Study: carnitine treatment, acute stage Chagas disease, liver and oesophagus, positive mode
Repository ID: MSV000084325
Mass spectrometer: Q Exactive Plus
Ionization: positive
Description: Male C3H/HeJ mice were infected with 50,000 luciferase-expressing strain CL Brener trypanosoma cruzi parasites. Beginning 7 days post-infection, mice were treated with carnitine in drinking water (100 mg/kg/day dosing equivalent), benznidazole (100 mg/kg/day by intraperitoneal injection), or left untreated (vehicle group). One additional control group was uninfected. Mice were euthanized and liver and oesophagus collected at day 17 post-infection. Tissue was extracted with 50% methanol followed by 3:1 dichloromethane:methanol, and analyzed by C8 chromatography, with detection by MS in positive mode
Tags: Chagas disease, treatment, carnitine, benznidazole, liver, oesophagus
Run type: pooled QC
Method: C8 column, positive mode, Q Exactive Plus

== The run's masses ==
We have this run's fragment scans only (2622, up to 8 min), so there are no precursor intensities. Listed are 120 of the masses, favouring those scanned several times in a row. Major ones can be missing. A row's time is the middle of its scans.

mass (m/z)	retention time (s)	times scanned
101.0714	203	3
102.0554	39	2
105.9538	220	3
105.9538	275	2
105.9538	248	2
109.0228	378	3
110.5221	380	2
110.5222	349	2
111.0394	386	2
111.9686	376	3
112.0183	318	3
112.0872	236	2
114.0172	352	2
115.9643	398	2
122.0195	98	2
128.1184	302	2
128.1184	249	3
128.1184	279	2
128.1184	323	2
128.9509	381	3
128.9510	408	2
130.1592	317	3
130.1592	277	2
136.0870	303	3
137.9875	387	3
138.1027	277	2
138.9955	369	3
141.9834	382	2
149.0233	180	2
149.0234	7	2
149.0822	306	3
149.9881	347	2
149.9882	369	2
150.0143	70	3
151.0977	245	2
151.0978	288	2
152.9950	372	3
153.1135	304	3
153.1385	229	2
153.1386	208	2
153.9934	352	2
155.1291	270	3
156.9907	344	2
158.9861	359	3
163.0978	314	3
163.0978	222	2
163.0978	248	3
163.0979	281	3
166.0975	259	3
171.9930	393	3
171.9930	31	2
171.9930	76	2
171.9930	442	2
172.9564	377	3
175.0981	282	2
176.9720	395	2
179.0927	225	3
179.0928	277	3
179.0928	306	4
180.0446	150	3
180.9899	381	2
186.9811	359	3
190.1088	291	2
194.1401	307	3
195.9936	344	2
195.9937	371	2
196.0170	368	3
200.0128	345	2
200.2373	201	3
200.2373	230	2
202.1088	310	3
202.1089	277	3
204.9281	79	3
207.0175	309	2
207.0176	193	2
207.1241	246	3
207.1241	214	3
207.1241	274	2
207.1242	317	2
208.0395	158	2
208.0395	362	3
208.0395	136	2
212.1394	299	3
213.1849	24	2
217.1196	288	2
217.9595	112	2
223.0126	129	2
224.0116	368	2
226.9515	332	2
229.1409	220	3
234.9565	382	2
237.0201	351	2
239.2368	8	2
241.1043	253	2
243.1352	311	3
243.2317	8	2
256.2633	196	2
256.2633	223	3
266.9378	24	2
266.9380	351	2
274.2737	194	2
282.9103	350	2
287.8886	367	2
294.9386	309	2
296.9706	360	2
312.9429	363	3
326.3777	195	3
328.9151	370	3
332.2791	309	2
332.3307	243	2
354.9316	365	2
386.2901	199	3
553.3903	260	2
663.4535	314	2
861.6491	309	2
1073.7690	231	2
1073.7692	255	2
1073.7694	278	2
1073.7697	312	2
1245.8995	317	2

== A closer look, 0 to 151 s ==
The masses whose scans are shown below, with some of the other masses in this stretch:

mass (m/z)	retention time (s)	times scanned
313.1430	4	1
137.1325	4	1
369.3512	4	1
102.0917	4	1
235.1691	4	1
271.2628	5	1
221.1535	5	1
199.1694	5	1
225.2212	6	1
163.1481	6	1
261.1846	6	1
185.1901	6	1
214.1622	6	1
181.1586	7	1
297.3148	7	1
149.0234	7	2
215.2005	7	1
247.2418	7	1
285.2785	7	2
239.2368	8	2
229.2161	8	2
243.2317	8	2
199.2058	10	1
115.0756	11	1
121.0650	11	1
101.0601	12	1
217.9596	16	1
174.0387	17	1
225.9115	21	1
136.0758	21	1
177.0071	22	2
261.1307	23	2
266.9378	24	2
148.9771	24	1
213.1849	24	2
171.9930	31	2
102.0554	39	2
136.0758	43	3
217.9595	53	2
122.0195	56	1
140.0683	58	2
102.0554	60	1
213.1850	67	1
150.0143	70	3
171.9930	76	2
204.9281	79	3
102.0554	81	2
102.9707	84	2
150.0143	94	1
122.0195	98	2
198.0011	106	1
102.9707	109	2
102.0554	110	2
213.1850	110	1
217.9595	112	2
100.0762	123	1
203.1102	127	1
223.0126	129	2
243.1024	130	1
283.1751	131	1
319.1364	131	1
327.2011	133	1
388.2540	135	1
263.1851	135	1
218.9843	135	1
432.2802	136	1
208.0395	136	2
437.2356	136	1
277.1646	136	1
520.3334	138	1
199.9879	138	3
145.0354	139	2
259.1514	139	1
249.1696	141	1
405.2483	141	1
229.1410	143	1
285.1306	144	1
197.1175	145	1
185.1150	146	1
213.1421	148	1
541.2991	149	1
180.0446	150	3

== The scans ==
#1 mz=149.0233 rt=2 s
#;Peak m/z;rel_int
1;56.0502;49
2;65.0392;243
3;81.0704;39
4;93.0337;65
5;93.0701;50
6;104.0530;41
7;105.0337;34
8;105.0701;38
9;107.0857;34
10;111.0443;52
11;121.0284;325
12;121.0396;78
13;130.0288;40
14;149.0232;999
Composition C8H5O3+; not identified further. May be an in-source fragment. Estimated probability 1.00.
Peaks: m/z 65.0392 C5H5+ loss of C3O3 | m/z 93.0337 C6H5O+ loss of C2O2 | m/z 105.0337 C7H5O+ loss of CO2 | m/z 121.0284 C7H5O2+ loss of CO | m/z 149.0232 C8H5O3+ precursor

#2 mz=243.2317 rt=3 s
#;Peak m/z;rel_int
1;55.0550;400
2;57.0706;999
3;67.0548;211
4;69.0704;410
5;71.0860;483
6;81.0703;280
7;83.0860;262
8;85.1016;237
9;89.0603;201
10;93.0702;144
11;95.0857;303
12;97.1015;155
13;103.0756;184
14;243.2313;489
C15H30O2, [M+H]+: Pentadecanoic acid or an isomer (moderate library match). CCCCCCCCCCCCCCC(=O)O Chain isomers are possible.
Peaks: m/z 55.0550 C4H7+ loss of C11H24O2 | m/z 57.0706 C4H9+ loss of C11H22O2 | m/z 67.0548 C5H7+ | m/z 69.0704 C5H9+ loss of C10H22O2 | m/z 71.0860 C5H11+ loss of C10H20O2 | m/z 81.0703 C6H9+ | m/z 83.0860 C6H11+ loss of C9H20O2 | m/z 85.1016 C6H13+ loss of C9H18O2 | m/z 93.0702 C7H9+ | m/z 95.0857 C7H11+ | m/z 97.1015 C7H13+ loss of C8H18O2 | m/z 103.0756 C5H11O2+ loss of C10H20 | m/z 243.2313 C15H31O2+ precursor

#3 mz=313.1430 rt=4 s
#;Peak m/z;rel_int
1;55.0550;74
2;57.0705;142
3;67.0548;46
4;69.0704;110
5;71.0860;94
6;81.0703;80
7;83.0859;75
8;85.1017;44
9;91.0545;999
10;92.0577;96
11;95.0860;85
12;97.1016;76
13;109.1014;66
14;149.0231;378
Likely Benzyl butyl phthalate, CCCCOC(=O)c1ccccc1C(=O)OCc1ccccc1 or a close isomer (C19H20O4, [M+H]+). Estimated probability 0.90. Class: Benzene and substituted derivatives.
Candidates for C19H20O4 [M+H]+, with the chance of each: Benzyl butyl phthalate, CCCCOC(=O)c1ccccc1C(=O)OCc1ccccc1 0.44 | something else 0.56
Peaks: m/z 55.0550 C4H7+ | m/z 57.0705 C4H9+ | m/z 67.0548 C5H7+ | m/z 69.0704 C5H9+ | m/z 71.0860 C5H11+ | m/z 81.0703 C6H9+ | m/z 83.0859 C6H11+ | m/z 85.1017 C6H13+ | m/z 91.0545 C7H7+ | m/z 95.0860 C7H11+ | m/z 97.1016 C7H13+ | m/z 109.1014 C8H13+ | m/z 149.0231 C8H5O3+ loss of C11H16O

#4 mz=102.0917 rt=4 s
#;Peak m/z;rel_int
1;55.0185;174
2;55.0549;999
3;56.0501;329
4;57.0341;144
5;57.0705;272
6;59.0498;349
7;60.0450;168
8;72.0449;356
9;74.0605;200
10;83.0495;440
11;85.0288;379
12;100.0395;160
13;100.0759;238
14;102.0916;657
Composition C5H12NO+; not identified further. Estimated probability 1.00.
Peaks: m/z 55.0185 C3H3O+ | m/z 55.0549 C4H7+ loss of CH5NO | m/z 56.0501 C3H6N+ loss of C2H6O | m/z 57.0341 C3H5O+ loss of C2H7N | m/z 57.0705 C4H9+ loss of CH3NO | m/z 59.0498 C3H7O+ loss of C2H5N | m/z 60.0450 C2H6NO+ loss of C3H6 | m/z 72.0449 C3H6NO+ loss of C2H6 | m/z 74.0605 C3H8NO+ loss of C2H4 | m/z 102.0916 C5H12NO+ precursor

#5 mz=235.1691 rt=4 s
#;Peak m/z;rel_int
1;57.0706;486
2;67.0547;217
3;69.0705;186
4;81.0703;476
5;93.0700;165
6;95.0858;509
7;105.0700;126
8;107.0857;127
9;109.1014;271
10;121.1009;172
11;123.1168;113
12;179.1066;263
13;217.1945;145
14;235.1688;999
C15H23O2+; most likely C15H22O2 as [M+H]+. No structure assigned. Estimated probability 0.86.
Peaks: m/z 57.0706 C4H9+ loss of C11H14O2 | m/z 67.0547 C5H7+ loss of C10H16O2 | m/z 69.0705 C5H9+ loss of C10H14O2 | m/z 81.0703 C6H9+ loss of C9H14O2 | m/z 93.0700 C7H9+ loss of C8H14O2 | m/z 95.0858 C7H11+ loss of C8H12O2 | m/z 105.0700 C8H9+ loss of C7H14O2 | m/z 107.0857 C8H11+ loss of C7H12O2 | m/z 109.1014 C8H13+ loss of C7H10O2 | m/z 121.1009 C9H13+ loss of C6H10O2 | m/z 123.1168 C9H15+ loss of C6H8O2 | m/z 179.1066 C11H15O2+ loss of C4H8 | m/z 235.1688 C15H23O2+ precursor

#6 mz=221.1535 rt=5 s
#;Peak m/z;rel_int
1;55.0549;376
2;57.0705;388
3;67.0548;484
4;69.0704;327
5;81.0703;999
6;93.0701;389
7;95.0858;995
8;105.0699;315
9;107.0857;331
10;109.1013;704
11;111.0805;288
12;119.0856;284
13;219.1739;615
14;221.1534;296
Composition C14H21O2+; not identified further. Estimated probability 1.00.
Peaks: m/z 55.0549 C4H7+ loss of C10H14O2 | m/z 57.0705 C4H9+ loss of C10H12O2 | m/z 67.0548 C5H7+ loss of C9H14O2 | m/z 69.0704 C5H9+ loss of C9H12O2 | m/z 81.0703 C6H9+ loss of C8H12O2 | m/z 93.0701 C7H9+ loss of C7H12O2 | m/z 95.0858 C7H11+ loss of C7H10O2 | m/z 105.0699 C8H9+ loss of C6H12O2 | m/z 107.0857 C8H11+ loss of C6H10O2 | m/z 109.1013 C8H13+ loss of C6H8O2 | m/z 111.0805 C7H11O+ loss of C7H10O | m/z 119.0856 C9H11+ loss of C5H10O2 | m/z 221.1534 C14H21O2+ precursor

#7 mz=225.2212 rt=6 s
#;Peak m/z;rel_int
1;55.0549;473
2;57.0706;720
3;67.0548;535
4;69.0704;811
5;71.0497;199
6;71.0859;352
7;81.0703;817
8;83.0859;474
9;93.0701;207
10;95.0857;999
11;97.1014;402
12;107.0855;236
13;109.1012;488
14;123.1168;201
Comes out with scan 2, and the two masses fit one molecule, C15H30O2, as [M+H]+ there and [M+H-H2O]+ here. So this ion is probably C15H29O+.
Peaks: m/z 55.0549 C4H7+ loss of C11H22O | m/z 57.0706 C4H9+ loss of C11H20O | m/z 67.0548 C5H7+ loss of C10H22O | m/z 69.0704 C5H9+ loss of C10H20O | m/z 71.0497 C4H7O+ loss of C11H22 | m/z 71.0859 C5H11+ loss of C10H18O | m/z 81.0703 C6H9+ loss of C9H20O | m/z 83.0859 C6H11+ loss of C9H18O | m/z 93.0701 C7H9+ | m/z 95.0857 C7H11+ loss of C8H18O | m/z 97.1014 C7H13+ loss of C8H16O | m/z 107.0855 C8H11+ | m/z 109.1012 C8H13+ loss of C7H16O | m/z 123.1168 C9H15+ loss of C6H14O

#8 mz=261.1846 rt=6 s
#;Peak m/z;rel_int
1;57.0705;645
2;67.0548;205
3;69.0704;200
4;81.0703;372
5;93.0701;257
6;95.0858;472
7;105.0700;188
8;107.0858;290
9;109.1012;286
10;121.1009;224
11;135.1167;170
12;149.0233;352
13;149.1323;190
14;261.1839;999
Composition C17H25O2+; not identified further. Estimated probability 0.99.
Candidates for C17H24O2 [M+H]+, with the chance of each: 3-(3,5-ditert-butyl-4-hydroxyphenyl)prop-1-en-1-one, CC(C)(C)c1cc(CC=C=O)cc(C(C)(C)C)c1O 0.18 | something else 0.82
Peaks: m/z 57.0705 C4H9+ | m/z 67.0548 C5H7+ loss of C12H18O2 | m/z 69.0704 C5H9+ loss of C12H16O2 | m/z 81.0703 C6H9+ loss of C11H16O2 | m/z 93.0701 C7H9+ loss of C10H16O2 | m/z 95.0858 C7H11+ loss of C10H14O2 | m/z 105.0700 C8H9+ loss of C9H16O2 | m/z 107.0858 C8H11+ loss of C9H14O2 | m/z 109.1012 C8H13+ loss of C9H12O2 | m/z 121.1009 C9H13+ loss of C8H12O2 | m/z 135.1167 C10H15+ loss of C7H10O2 | m/z 149.1323 C11H17+ loss of C6H8O2 | m/z 261.1839 C17H25O2+ precursor

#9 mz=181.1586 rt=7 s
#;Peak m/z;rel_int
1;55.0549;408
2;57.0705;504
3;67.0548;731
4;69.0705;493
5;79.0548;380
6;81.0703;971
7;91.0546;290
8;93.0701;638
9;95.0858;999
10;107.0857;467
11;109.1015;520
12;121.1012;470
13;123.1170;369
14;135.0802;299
Composition C12H21O+; not identified further. Estimated probability 1.00.
Peaks: m/z 55.0549 C4H7+ loss of C8H14O | m/z 57.0705 C4H9+ loss of C8H12O | m/z 67.0548 C5H7+ loss of C7H14O | m/z 69.0705 C5H9+ loss of C7H12O | m/z 79.0548 C6H7+ loss of C6H14O | m/z 81.0703 C6H9+ loss of C6H12O | m/z 91.0546 C7H7+ | m/z 93.0701 C7H9+ loss of C5H12O | m/z 95.0858 C7H11+ loss of C5H10O | m/z 107.0857 C8H11+ loss of C4H10O | m/z 109.1015 C8H13+ loss of C4H8O | m/z 121.1012 C9H13+ loss of C3H8O | m/z 123.1170 C9H15+ loss of C3H6O

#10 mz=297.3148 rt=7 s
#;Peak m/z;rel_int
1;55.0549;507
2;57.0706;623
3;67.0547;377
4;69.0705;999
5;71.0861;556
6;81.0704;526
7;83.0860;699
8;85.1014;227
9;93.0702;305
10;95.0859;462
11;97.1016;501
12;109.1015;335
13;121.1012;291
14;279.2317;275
Composition C20H41O+; not identified further. Estimated probability 1.00.
Peaks: m/z 55.0549 C4H7+ | m/z 57.0706 C4H9+ | m/z 67.0547 C5H7+ | m/z 69.0705 C5H9+ | m/z 71.0861 C5H11+ | m/z 81.0704 C6H9+ | m/z 83.0860 C6H11+ | m/z 85.1014 C6H13+ | m/z 95.0859 C7H11+ | m/z 97.1016 C7H13+ | m/z 109.1015 C8H13+

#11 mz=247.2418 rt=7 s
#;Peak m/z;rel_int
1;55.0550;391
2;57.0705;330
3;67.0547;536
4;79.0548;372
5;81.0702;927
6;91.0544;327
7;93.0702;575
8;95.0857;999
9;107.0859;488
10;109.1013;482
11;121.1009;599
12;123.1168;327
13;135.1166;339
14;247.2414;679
The ion is best explained as C18H31+.
Peaks: m/z 55.0550 C4H7+ loss of C14H24 | m/z 57.0705 C4H9+ loss of C14H22 | m/z 67.0547 C5H7+ loss of C13H24 | m/z 79.0548 C6H7+ loss of C12H24 | m/z 81.0702 C6H9+ loss of C12H22 | m/z 91.0544 C7H7+ loss of C11H24 | m/z 93.0702 C7H9+ loss of C11H22 | m/z 95.0857 C7H11+ loss of C11H20 | m/z 107.0859 C8H11+ loss of C10H20 | m/z 109.1013 C8H13+ loss of C10H18 | m/z 121.1009 C9H13+ loss of C9H18 | m/z 123.1168 C9H15+ loss of C9H16 | m/z 135.1166 C10H15+ loss of C8H16 | m/z 247.2414 C18H31+ precursor

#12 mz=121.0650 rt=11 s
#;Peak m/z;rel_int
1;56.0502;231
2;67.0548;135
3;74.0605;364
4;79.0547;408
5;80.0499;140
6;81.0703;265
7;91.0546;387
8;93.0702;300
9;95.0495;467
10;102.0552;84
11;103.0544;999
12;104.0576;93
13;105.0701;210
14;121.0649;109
Composition C8H9O+; not identified further. Estimated probability 1.00.
Peaks: m/z 67.0548 C5H7+ loss of C3H2O | m/z 79.0547 C6H7+ loss of C2H2O | m/z 91.0546 C7H7+ loss of CH2O | m/z 93.0702 C7H9+ loss of CO | m/z 95.0495 C6H7O+ loss of C2H2 | m/z 103.0544 C8H7+ loss of H2O | m/z 121.0649 C8H9O+ precursor

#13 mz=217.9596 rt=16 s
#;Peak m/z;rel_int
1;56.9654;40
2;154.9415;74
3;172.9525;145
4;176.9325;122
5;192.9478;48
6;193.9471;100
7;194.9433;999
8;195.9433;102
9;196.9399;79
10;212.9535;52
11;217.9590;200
Likely inorganic or metal-containing ion. Estimated probability 0.80.

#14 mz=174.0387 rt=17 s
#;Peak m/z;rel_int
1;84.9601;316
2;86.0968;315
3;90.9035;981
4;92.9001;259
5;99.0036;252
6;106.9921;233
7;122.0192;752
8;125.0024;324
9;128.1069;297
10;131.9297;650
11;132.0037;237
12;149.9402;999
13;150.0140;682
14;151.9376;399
Tentative composition C5H5N5NaO+. Another ion of the same compound would help confirm this. Much of the strong signal is not assigned to this ion.

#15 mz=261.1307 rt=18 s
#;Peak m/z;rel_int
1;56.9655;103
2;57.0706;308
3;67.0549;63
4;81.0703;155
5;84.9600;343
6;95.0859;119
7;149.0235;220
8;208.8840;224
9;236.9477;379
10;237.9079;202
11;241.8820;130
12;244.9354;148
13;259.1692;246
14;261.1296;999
Tentative composition C10H22NaO6+. Another ion of the same compound would help confirm this.

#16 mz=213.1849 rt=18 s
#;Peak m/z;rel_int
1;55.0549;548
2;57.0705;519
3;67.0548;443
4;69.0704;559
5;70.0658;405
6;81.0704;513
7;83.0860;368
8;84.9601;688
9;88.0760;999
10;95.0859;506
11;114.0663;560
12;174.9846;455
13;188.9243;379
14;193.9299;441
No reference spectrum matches. No formula scored well. By mass alone: 95.0859 C7H11+, 83.0860 C6H11+, 81.0704 C6H9+, 69.0704 C5H9+, 67.0548 C5H7+, 57.0705 C4H9+, 55.0549 C4H7+.

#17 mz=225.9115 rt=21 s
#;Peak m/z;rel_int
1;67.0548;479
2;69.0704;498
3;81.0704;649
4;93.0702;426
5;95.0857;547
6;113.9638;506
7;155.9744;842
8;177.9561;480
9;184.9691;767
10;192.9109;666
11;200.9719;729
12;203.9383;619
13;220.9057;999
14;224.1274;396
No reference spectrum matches. No formula scored well.

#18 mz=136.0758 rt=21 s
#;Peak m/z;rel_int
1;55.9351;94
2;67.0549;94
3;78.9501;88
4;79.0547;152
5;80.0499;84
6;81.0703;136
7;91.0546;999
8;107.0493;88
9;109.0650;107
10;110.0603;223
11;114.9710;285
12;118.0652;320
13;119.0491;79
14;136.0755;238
Composition C8H10NO+; not identified further. Estimated probability 0.99.
Peaks: m/z 67.0549 C5H7+ loss of C3H3NO | m/z 79.0547 C6H7+ loss of C2H3NO | m/z 80.0499 C5H6N+ loss of C3H4O | m/z 81.0703 C6H9+ loss of C2HNO | m/z 91.0546 C7H7+ loss of CH3NO | m/z 107.0493 C7H7O+ loss of CH3N | m/z 109.0650 C7H9O+ loss of HCN | m/z 110.0603 C6H8NO+ loss of C2H2 | m/z 118.0652 C8H8N+ loss of H2O | m/z 119.0491 C8H7O+ loss of NH3 | m/z 136.0755 C8H10NO+ precursor

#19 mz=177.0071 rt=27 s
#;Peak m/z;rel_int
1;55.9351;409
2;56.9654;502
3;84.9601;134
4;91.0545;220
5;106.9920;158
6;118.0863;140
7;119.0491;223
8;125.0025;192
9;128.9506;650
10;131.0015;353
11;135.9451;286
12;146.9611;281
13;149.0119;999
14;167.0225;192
Reads as iron adduct ion (FeC2H9N4O2+). Estimated probability 0.94.

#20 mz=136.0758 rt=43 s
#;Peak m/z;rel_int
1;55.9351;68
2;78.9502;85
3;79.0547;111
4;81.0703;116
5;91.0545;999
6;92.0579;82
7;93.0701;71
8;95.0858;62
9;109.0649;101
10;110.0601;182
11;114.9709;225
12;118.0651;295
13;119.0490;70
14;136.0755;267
Composition C8H10NO+; not identified further. Estimated probability 1.00.
Peaks: m/z 79.0547 C6H7+ loss of C2H3NO | m/z 81.0703 C6H9+ loss of C2HNO | m/z 91.0545 C7H7+ loss of CH3NO | m/z 93.0701 C7H9+ loss of HNCO | m/z 109.0649 C7H9O+ loss of HCN | m/z 110.0601 C6H8NO+ loss of C2H2 | m/z 118.0651 C8H8N+ loss of H2O | m/z 119.0490 C8H7O+ loss of NH3 | m/z 136.0755 C8H10NO+ precursor

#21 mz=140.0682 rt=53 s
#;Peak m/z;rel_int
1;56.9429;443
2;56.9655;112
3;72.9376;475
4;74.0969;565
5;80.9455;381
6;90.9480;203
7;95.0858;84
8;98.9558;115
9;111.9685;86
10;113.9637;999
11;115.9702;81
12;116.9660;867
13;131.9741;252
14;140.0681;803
Likely inorganic or metal-containing ion. This scan alone may not settle the call. Estimated probability 0.78.

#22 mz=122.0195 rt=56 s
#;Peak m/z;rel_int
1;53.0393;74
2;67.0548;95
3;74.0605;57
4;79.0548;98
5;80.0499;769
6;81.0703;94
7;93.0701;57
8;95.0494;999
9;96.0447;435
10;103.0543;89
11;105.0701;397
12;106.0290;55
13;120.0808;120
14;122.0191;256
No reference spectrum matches. No formula scored well.

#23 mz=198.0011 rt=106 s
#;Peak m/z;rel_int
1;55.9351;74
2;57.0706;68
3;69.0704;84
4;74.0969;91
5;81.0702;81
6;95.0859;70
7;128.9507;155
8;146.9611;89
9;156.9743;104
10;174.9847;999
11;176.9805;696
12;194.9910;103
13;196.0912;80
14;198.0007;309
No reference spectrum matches. No formula scored well.

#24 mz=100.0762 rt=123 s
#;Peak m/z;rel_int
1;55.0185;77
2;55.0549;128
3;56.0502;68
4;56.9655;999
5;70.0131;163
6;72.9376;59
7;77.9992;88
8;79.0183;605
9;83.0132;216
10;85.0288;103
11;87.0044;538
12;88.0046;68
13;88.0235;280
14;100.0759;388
Tentative composition C5H10NO+. This scan alone may not settle the call. Much of the strong signal is not assigned to this ion.

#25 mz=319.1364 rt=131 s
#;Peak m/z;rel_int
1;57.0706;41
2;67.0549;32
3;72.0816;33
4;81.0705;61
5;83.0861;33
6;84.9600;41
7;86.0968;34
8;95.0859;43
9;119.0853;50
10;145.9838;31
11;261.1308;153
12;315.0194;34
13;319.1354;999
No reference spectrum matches. No formula scored well. By mass alone: 119.0853 C9H11+, 95.0859 C7H11+, 86.0968 C5H12N+, 83.0861 C6H11+, 81.0705 C6H9+, 72.0816 C4H10N+, 67.0549 C5H7+, 57.0706 C4H9+.

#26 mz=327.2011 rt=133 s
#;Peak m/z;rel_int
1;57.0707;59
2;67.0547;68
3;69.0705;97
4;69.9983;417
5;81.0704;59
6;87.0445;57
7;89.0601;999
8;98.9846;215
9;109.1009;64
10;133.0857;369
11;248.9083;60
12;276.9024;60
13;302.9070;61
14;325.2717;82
C14H30O8, seen as [M+H]+; assigned to heptaethylene glycol, OCCOCCOCCOCCOCCOCCOCCO. Estimated probability 0.95. Class: Organooxygen compounds.
Candidates for C14H30O8 [M+H]+, with the chance of each: heptaethylene glycol, OCCOCCOCCOCCOCCOCCOCCO 0.95 | something else 0.05
Peaks: m/z 57.0707 C4H9+ | m/z 67.0547 C5H7+ | m/z 69.0705 C5H9+ | m/z 81.0704 C6H9+ | m/z 87.0445 C4H7O2+ | m/z 89.0601 C4H9O2+ | m/z 109.1009 C8H13+ | m/z 133.0857 C6H13O3+ loss of C8H18O5

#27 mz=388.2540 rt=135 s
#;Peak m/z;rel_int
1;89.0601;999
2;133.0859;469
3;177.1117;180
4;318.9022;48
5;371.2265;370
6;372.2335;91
C16H34O9, seen as [M+NH4]+; assigned to Octaethylene glycol, OCCOCCOCCOCCOCCOCCOCCOCCO. Estimated probability 0.90.
Candidates for C16H34O9 [M+NH4]+, with the chance of each: Octaethylene glycol, OCCOCCOCCOCCOCCOCCOCCOCCO 0.90 | something else 0.10
Peaks: m/z 89.0601 C4H9O2+ | m/z 133.0859 C6H13O3+ | m/z 177.1117 C8H17O4+ | m/z 371.2265 C16H35O9+ loss of NH3

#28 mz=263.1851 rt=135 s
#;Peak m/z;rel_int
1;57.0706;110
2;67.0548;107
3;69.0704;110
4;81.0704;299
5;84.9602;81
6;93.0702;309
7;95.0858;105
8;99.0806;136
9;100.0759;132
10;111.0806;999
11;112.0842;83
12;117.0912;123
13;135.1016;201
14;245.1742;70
C13H27O5+; most likely C13H26O5 as [M+H]+. No structure assigned. Estimated probability 0.99.
Peaks: m/z 57.0706 C4H9+ | m/z 67.0548 C5H7+ | m/z 69.0704 C5H9+ loss of C8H18O5 | m/z 81.0704 C6H9+ | m/z 93.0702 C7H9+ | m/z 95.0858 C7H11+ | m/z 99.0806 C6H11O+ loss of C7H16O4 | m/z 111.0806 C7H11O+ | m/z 117.0912 C6H13O2+ loss of C7H14O3 | m/z 135.1016 C6H15O3+ loss of C7H12O2 | m/z 245.1742 C13H25O4+ loss of H2O

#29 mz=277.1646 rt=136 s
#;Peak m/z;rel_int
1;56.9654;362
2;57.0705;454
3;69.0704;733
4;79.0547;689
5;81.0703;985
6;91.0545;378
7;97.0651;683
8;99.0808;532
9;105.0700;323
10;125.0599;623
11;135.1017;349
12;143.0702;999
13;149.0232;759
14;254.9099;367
C13H25O6+; most likely C13H24O6 as [M+H]+. No structure assigned. Estimated probability 0.94.
Peaks: m/z 57.0705 C4H9+ | m/z 69.0704 C5H9+ | m/z 79.0547 C6H7+ | m/z 81.0703 C6H9+ loss of C7H16O6 | m/z 91.0545 C7H7+ | m/z 97.0651 C6H9O+ loss of C7H16O5 | m/z 99.0808 C6H11O+ loss of C7H14O5 | m/z 105.0700 C8H9+ | m/z 125.0599 C7H9O2+ | m/z 135.1017 C6H15O3+ loss of C7H10O3 | m/z 143.0702 C7H11O3+ loss of C6H14O3

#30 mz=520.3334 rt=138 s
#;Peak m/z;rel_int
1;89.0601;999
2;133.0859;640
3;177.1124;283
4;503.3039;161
Neutral formula C22H46O12 ([M+NH4]+); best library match undecaethylene glycol, SMILES OCCOCCOCCOCCOCCOCCOCCOCCOCCOCCOCCO. Class: Organic oxygen compounds > Organooxygen compounds.
Peaks: m/z 89.0601 C4H9O2+ | m/z 133.0859 C6H13O3+ | m/z 177.1124 C8H17O4+ | m/z 503.3039 C22H47O12+ loss of NH3

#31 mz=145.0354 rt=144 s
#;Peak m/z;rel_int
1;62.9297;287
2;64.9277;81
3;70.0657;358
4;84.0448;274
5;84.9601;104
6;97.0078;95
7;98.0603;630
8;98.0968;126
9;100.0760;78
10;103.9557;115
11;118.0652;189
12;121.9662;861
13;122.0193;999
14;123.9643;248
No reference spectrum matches. No formula scored well.

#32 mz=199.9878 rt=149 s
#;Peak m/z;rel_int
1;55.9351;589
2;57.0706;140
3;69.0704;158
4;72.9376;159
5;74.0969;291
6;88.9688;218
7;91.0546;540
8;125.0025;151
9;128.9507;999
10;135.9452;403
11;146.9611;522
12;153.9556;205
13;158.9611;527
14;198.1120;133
Reads as iron adduct ion (FeC5H8N2O3+). Estimated probability 0.96.

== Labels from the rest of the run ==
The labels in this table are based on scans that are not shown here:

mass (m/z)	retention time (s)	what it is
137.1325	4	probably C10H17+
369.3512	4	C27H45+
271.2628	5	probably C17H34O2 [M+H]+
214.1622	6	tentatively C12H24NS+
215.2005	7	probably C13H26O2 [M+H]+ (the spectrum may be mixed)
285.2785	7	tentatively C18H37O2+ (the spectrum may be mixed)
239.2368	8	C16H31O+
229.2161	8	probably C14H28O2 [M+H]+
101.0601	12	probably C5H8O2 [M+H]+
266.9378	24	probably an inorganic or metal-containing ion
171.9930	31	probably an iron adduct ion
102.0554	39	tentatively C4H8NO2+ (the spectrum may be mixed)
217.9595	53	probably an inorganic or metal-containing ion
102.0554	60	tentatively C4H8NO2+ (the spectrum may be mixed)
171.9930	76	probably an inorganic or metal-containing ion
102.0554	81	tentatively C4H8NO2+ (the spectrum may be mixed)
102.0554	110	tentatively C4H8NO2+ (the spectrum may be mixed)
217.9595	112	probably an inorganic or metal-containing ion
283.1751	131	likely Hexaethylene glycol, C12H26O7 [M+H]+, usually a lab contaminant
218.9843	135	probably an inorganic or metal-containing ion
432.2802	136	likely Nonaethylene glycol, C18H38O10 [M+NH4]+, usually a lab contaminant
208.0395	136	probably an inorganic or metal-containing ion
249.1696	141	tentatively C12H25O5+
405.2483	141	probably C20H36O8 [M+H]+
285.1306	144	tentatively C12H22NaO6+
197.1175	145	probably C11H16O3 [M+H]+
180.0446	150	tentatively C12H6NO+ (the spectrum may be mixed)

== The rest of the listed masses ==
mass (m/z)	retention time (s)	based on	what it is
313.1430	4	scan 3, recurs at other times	likely Benzyl butyl phthalate or an isomer, C19H20O4 [M+H]+, usually a lab contaminant (perhaps background, or a peak's tail)
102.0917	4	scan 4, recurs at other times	C5H12NO+ (perhaps background, or a peak's tail)
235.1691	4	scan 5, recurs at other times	probably C15H22O2 [M+H]+ (perhaps background, or a peak's tail)
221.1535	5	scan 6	C14H21O2+
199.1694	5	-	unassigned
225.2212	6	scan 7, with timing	probably [M+H-H2O]+ of the molecule that gives 243.2317 (tentatively Pentadecanoic acid or an isomer)
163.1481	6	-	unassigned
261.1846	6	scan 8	C17H25O2+
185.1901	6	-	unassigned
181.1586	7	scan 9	C12H21O+
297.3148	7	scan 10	C20H41O+
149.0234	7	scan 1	C8H5O3+
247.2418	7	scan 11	C18H31+
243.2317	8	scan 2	tentatively Pentadecanoic acid or an isomer, C15H30O2 [M+H]+
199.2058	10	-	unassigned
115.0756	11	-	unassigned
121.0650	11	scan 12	C8H9O+
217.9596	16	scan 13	probably an inorganic or metal-containing ion
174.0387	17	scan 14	tentatively C5H5N5NaO+ (the spectrum may be mixed)
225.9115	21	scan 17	unassigned
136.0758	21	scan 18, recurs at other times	C8H10NO+ (perhaps background, or a peak's tail)
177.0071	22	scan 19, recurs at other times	probably an iron adduct ion (perhaps background, or a peak's tail)
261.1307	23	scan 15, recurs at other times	tentatively C10H22NaO6+ (perhaps background, or a peak's tail)
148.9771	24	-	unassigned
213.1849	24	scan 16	unassigned
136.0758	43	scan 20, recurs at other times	C8H10NO+ (perhaps background, or a peak's tail)
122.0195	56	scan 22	unassigned
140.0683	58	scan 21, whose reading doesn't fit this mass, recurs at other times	unassigned (perhaps background, or a peak's tail)
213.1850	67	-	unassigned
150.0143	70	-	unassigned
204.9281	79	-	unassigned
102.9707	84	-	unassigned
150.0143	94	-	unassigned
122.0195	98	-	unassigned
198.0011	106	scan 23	unassigned
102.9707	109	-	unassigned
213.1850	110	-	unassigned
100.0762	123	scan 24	tentatively C5H10NO+ (the spectrum may be mixed)
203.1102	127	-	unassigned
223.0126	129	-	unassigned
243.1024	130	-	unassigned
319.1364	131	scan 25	unassigned
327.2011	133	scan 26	heptaethylene glycol, C14H30O8 [M+H]+, usually a lab contaminant
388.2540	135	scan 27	Octaethylene glycol, C16H34O9 [M+NH4]+, usually a lab contaminant
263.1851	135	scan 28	probably C13H26O5 [M+H]+
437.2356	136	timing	probably [M+Na]+ of the molecule that gives 432.2802 (likely Nonaethylene glycol), usually a lab contaminant
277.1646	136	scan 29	probably C13H24O6 [M+H]+
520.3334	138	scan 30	putatively undecaethylene glycol, C22H46O12 [M+NH4]+, usually a lab contaminant
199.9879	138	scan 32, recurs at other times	probably an iron adduct ion (perhaps background, or a peak's tail)
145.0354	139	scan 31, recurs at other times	unassigned (perhaps background, or a peak's tail)
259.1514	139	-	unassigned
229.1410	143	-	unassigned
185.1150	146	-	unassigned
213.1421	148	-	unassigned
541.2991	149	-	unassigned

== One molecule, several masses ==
- At 8 s, 2 masses probably come from one molecule, tentatively Pentadecanoic acid or an isomer (C15H30O2): 243.2317 [M+H]+ and 225.2212 [M+H-H2O]+.
- At 136 s, 2 masses probably come from one molecule, likely Nonaethylene glycol (C18H38O10), usually a lab contaminant: 432.2802 [M+NH4]+ and 437.2356 [M+Na]+.